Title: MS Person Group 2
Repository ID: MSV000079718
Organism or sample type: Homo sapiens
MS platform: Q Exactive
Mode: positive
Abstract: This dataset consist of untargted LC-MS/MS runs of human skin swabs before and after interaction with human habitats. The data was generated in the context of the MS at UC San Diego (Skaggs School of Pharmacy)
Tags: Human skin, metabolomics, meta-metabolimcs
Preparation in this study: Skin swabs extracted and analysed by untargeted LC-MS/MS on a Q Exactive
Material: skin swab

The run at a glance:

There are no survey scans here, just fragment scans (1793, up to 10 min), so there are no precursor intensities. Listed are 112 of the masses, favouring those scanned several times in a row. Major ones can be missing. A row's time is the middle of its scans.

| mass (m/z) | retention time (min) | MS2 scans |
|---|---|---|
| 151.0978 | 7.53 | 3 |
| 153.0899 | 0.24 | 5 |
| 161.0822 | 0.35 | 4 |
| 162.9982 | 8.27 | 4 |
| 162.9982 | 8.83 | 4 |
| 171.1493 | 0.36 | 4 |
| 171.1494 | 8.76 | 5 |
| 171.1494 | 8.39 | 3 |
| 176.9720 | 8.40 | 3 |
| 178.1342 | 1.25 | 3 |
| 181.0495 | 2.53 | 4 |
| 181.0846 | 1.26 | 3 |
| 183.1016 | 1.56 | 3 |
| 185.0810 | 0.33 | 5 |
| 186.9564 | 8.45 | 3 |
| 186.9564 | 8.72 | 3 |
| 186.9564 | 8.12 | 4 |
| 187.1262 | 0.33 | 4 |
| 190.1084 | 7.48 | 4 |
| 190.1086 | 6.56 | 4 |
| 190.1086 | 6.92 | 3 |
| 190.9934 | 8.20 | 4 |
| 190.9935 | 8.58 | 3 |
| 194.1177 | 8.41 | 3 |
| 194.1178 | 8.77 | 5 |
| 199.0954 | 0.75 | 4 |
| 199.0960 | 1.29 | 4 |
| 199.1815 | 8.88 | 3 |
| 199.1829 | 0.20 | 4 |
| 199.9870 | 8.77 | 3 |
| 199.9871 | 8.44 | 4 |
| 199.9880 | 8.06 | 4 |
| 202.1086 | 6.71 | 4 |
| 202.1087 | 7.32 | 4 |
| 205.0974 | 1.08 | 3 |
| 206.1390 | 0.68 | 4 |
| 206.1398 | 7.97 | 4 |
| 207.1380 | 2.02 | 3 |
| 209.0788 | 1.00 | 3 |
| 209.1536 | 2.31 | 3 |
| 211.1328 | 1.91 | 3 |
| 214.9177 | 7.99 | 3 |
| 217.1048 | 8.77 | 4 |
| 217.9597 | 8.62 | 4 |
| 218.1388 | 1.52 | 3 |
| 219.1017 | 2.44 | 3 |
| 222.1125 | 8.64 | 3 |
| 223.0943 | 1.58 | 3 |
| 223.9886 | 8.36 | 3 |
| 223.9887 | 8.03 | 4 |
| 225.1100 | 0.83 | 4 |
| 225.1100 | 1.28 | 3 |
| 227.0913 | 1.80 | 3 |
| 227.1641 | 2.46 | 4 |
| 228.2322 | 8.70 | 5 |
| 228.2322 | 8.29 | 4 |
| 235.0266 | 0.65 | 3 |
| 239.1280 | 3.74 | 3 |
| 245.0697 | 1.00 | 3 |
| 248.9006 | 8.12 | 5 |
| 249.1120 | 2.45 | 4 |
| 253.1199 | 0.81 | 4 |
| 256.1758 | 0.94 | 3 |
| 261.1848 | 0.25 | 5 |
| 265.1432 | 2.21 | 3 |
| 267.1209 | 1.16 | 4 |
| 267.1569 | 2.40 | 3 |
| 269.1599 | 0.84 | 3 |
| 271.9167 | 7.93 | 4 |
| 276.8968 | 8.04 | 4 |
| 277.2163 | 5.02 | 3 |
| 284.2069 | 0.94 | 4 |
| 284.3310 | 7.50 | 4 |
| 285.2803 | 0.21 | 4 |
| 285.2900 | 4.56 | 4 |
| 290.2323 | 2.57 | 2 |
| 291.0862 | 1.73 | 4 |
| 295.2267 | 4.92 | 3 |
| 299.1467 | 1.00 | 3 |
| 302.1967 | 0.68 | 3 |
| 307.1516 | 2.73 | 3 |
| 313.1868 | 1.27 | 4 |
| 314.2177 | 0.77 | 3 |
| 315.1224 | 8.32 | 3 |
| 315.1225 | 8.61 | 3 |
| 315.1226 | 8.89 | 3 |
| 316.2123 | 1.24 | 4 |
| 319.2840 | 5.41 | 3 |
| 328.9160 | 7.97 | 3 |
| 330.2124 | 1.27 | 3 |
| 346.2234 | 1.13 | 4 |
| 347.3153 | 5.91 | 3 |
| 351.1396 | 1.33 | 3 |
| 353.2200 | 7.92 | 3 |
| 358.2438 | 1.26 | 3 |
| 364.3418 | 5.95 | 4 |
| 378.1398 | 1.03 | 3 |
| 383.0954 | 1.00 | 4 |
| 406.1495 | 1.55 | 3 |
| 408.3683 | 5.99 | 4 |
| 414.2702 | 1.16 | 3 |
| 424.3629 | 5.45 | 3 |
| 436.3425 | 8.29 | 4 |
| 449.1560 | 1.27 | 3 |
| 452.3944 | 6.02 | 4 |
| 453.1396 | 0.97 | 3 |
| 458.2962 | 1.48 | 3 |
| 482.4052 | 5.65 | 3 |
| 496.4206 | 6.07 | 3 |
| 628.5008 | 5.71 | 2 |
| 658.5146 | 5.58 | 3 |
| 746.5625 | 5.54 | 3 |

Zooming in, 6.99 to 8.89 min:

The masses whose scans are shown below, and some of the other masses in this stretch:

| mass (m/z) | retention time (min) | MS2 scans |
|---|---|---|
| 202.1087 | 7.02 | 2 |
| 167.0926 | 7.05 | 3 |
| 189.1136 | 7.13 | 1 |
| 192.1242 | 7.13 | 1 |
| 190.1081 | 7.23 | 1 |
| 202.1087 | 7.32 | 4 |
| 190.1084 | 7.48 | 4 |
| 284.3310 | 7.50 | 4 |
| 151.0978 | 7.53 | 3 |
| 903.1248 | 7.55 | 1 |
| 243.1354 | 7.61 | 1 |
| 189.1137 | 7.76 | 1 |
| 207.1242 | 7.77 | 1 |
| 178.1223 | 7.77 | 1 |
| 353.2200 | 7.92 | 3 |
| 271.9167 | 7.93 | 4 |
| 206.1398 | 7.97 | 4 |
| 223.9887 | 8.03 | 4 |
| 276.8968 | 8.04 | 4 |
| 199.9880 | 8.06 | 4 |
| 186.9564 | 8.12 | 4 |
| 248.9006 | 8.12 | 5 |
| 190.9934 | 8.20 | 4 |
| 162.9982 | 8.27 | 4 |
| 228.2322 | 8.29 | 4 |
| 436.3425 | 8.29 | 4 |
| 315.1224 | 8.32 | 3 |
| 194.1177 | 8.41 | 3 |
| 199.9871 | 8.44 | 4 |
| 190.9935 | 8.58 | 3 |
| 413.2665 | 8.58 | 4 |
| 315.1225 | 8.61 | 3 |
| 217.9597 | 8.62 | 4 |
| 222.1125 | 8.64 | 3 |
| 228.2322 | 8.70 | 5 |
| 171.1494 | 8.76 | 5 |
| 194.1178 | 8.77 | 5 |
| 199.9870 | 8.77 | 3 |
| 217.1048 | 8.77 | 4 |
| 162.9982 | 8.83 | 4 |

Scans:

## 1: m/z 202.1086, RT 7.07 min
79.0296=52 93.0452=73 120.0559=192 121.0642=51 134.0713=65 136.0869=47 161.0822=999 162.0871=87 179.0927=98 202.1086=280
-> Composition C10H12N5+; not identified further.
Peaks: 79.0296 C4H3N2+ | 93.0452 C5H5N2+ | 120.0559 C6H6N3+ (C4H6N2 lost) | 134.0713 C7H8N3+ (C3H4N2 lost) | 136.0869 C7H10N3+ (C3H2N2 lost) | 161.0822 C8H9N4+ (C2H3N lost) | 202.1086 C10H12N5+ precursor

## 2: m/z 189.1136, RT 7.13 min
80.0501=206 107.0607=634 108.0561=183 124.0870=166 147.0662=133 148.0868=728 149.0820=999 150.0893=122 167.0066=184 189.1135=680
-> Tentative composition C10H13N4+.
Peaks: 80.0501 C5H6N+ | 107.0607 C6H7N2+ (C4H6N2 lost) | 108.0561 C5H6N3+ (C5H7N lost) | 124.0870 C6H10N3+ (C4H3N lost) | 147.0662 C7H7N4+ (C3H6 lost) | 148.0868 C8H10N3+ (C2H3N lost) | 149.0820 C7H9N4+ (C3H4 lost) | 150.0893 C7H10N4+• | 189.1135 C10H13N4+ precursor

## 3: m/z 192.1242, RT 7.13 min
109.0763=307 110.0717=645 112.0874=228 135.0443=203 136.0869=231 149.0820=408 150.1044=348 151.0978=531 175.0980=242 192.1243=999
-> Composition C9H14N5+; not identified further.
Peaks: 109.0763 C6H9N2+ (C3H5N3 lost) | 110.0717 C5H8N3+ (C4H6N2 lost) | 112.0874 C5H10N3+ (C4H4N2 lost) | 136.0869 C7H10N3+ (C2H4N2 lost) | 149.0820 C7H9N4+ (C2H5N lost) | 151.0978 C7H11N4+ (C2H3N lost) | 175.0980 C9H11N4+ (NH3 lost) | 192.1243 C9H14N5+ precursor

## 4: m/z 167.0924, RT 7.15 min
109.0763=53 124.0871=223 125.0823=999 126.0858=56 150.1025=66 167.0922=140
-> Likely formula C7H10N4O ([M+H]+, ion C7H11N4O+).
Possible structures for C7H10N4O [M+H]+ (probability): 0.06 CC(=O)Nc1nc(C)nc(C)n1 (in silico) | 0.05 CC(=O)Nc1nnc(C)c(C)n1 (in silico) | 0.04 N-[6-(methylamino)pyrimidin-4-yl]acetamide, CNc1cc(NC(C)=O)ncn1 | 0.85 something else
Peaks: 109.0763 C6H9N2+ (CH2N2O lost) | 124.0871 C6H10N3+ (HNCO lost) | 125.0823 C5H9N4+ (C2H2O lost) | 167.0922 C7H11N4O+ precursor

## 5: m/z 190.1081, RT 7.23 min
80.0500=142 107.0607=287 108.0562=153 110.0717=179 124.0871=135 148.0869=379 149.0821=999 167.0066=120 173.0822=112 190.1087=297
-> Composition C9H12N5+; not identified further.
Peaks: 80.0500 C5H6N+ | 107.0607 C6H7N2+ (C3H5N3 lost) | 108.0562 C5H6N3+ (C4H6N2 lost) | 110.0717 C5H8N3+ (C4H4N2 lost) | 124.0871 C6H10N3+ (C3H2N2 lost) | 148.0869 C8H10N3+ (CH2N2 lost) | 149.0821 C7H9N4+ (C2H3N lost) | 173.0822 C9H9N4+ (NH3 lost) | 190.1087 C9H12N5+ precursor

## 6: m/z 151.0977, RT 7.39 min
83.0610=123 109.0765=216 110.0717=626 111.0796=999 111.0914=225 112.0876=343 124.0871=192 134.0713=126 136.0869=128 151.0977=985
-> Composition C7H11N4+; not identified further.
Peaks: 83.0610 C4H7N2+ (C3H4N2 lost) | 109.0765 C6H9N2+ (CH2N2 lost) | 110.0717 C5H8N3+ (C2H3N lost) | 111.0914 C6H11N2+ (CN2 lost) | 112.0876 C5H10N3+ (C2HN lost) | 124.0871 C6H10N3+ (HCN lost) | 134.0713 C7H8N3+ (NH3 lost) | 151.0977 C7H11N4+ precursor

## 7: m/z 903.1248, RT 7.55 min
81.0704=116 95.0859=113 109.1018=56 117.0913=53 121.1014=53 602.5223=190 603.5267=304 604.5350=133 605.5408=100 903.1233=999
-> Small ions: 121.1014 C9H13+, 117.0913 C6H13O2+, 109.1018 C8H13+, 95.0859 C7H11+, 81.0704 C6H9+.

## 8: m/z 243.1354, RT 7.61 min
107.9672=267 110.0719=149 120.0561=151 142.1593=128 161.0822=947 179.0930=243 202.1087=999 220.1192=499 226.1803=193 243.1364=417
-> Composition C12H15N6+; not identified further. This ion alone may not settle the call.
Peaks: 110.0719 C5H8N3+ | 120.0561 C6H6N3+ | 161.0822 C8H9N4+ (C4H6N2 lost) | 202.1087 C10H12N5+ (C2H3N lost) | 243.1364 C12H15N6+ precursor

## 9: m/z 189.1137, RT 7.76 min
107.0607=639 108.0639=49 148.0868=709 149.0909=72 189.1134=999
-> Composition C10H13N4+; not identified further.
Peaks: 107.0607 C6H7N2+ (C4H6N2 lost) | 148.0868 C8H10N3+ (C2H3N lost) | 189.1134 C10H13N4+ precursor

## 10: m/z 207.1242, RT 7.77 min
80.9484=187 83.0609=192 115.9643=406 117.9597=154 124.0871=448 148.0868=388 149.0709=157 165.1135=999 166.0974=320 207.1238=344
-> Composition C10H15N4O+; not identified further.
Peaks: 83.0609 C4H7N2+ | 124.0871 C6H10N3+ (C4H5NO lost) | 148.0868 C8H10N3+ (C2H5NO lost) | 149.0709 C8H9N2O+ (C2H6N2 lost) | 165.1135 C8H13N4+ (C2H2O lost) | 166.0974 C8H12N3O+ (C2H3N lost) | 207.1238 C10H15N4O+ precursor

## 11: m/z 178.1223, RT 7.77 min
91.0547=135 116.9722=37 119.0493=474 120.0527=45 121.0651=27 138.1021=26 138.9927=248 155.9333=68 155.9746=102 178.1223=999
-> Composition C11H16NO+; not identified further.
Peaks: 91.0547 C7H7+ (C4H9NO lost) | 119.0493 C8H7O+ (C3H9N lost) | 121.0651 C8H9O+ (C3H7N lost) | 178.1223 C11H16NO+ precursor

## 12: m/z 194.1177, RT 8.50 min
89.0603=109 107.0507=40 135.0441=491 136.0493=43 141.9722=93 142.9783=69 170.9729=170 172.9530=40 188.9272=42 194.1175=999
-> Composition C11H16NO2+; not identified further.
Peaks: 135.0441 C8H7O2+ (C3H9N lost) | 194.1175 C11H16NO2+ precursor

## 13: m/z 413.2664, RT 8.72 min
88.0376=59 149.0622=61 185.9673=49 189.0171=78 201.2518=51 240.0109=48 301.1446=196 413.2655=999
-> Tentative composition C24H38NaO4+.

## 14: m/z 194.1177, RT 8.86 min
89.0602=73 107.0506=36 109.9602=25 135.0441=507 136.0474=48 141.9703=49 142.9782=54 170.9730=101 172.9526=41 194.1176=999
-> Composition C11H16NO2+; not identified further.
Peaks: 135.0441 C8H7O2+ (C3H9N lost) | 194.1176 C11H16NO2+ precursor

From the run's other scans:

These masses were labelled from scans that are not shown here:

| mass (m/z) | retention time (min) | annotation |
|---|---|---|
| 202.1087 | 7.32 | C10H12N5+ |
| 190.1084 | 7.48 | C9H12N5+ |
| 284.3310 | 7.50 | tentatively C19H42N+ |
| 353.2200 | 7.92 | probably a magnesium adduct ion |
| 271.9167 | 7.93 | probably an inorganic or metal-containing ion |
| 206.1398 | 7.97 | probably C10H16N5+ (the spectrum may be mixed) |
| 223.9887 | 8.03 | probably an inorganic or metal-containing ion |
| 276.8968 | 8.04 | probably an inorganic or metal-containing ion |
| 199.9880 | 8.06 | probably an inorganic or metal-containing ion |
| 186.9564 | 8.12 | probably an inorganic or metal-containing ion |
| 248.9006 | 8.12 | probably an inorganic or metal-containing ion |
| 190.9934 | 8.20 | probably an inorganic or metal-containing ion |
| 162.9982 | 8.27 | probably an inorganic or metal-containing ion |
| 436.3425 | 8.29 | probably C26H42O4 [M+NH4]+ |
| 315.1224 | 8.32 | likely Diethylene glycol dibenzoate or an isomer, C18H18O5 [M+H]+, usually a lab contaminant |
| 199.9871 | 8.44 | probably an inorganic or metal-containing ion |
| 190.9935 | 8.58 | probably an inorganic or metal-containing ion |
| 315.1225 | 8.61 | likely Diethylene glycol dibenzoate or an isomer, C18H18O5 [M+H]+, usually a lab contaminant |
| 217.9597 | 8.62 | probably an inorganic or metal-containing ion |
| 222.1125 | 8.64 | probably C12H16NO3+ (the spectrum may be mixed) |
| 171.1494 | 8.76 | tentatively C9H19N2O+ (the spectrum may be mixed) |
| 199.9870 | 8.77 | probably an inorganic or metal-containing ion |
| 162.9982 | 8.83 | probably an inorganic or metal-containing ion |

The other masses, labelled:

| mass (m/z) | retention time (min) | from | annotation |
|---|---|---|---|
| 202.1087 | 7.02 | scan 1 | C10H12N5+ |
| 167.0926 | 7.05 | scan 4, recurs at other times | probably C7H10N4O [M+H]+ (perhaps background, or a peak's tail) |
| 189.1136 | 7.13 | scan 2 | tentatively C10H13N4+ |
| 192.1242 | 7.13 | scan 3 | C9H14N5+ |
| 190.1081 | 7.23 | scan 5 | C9H12N5+ |
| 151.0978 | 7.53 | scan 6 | C7H11N4+ |
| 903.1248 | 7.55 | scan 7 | unknown |
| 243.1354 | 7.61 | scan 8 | probably C12H15N6+ |
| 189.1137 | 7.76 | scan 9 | C10H13N4+ |
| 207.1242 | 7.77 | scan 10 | C10H15N4O+ |
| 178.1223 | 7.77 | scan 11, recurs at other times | C11H16NO+ (perhaps background, or a peak's tail) |
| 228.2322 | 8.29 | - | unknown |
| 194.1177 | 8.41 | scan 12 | C11H16NO2+ |
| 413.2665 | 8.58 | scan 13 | tentatively C24H38NaO4+ |
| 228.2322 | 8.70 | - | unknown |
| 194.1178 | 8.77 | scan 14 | C11H16NO2+ |
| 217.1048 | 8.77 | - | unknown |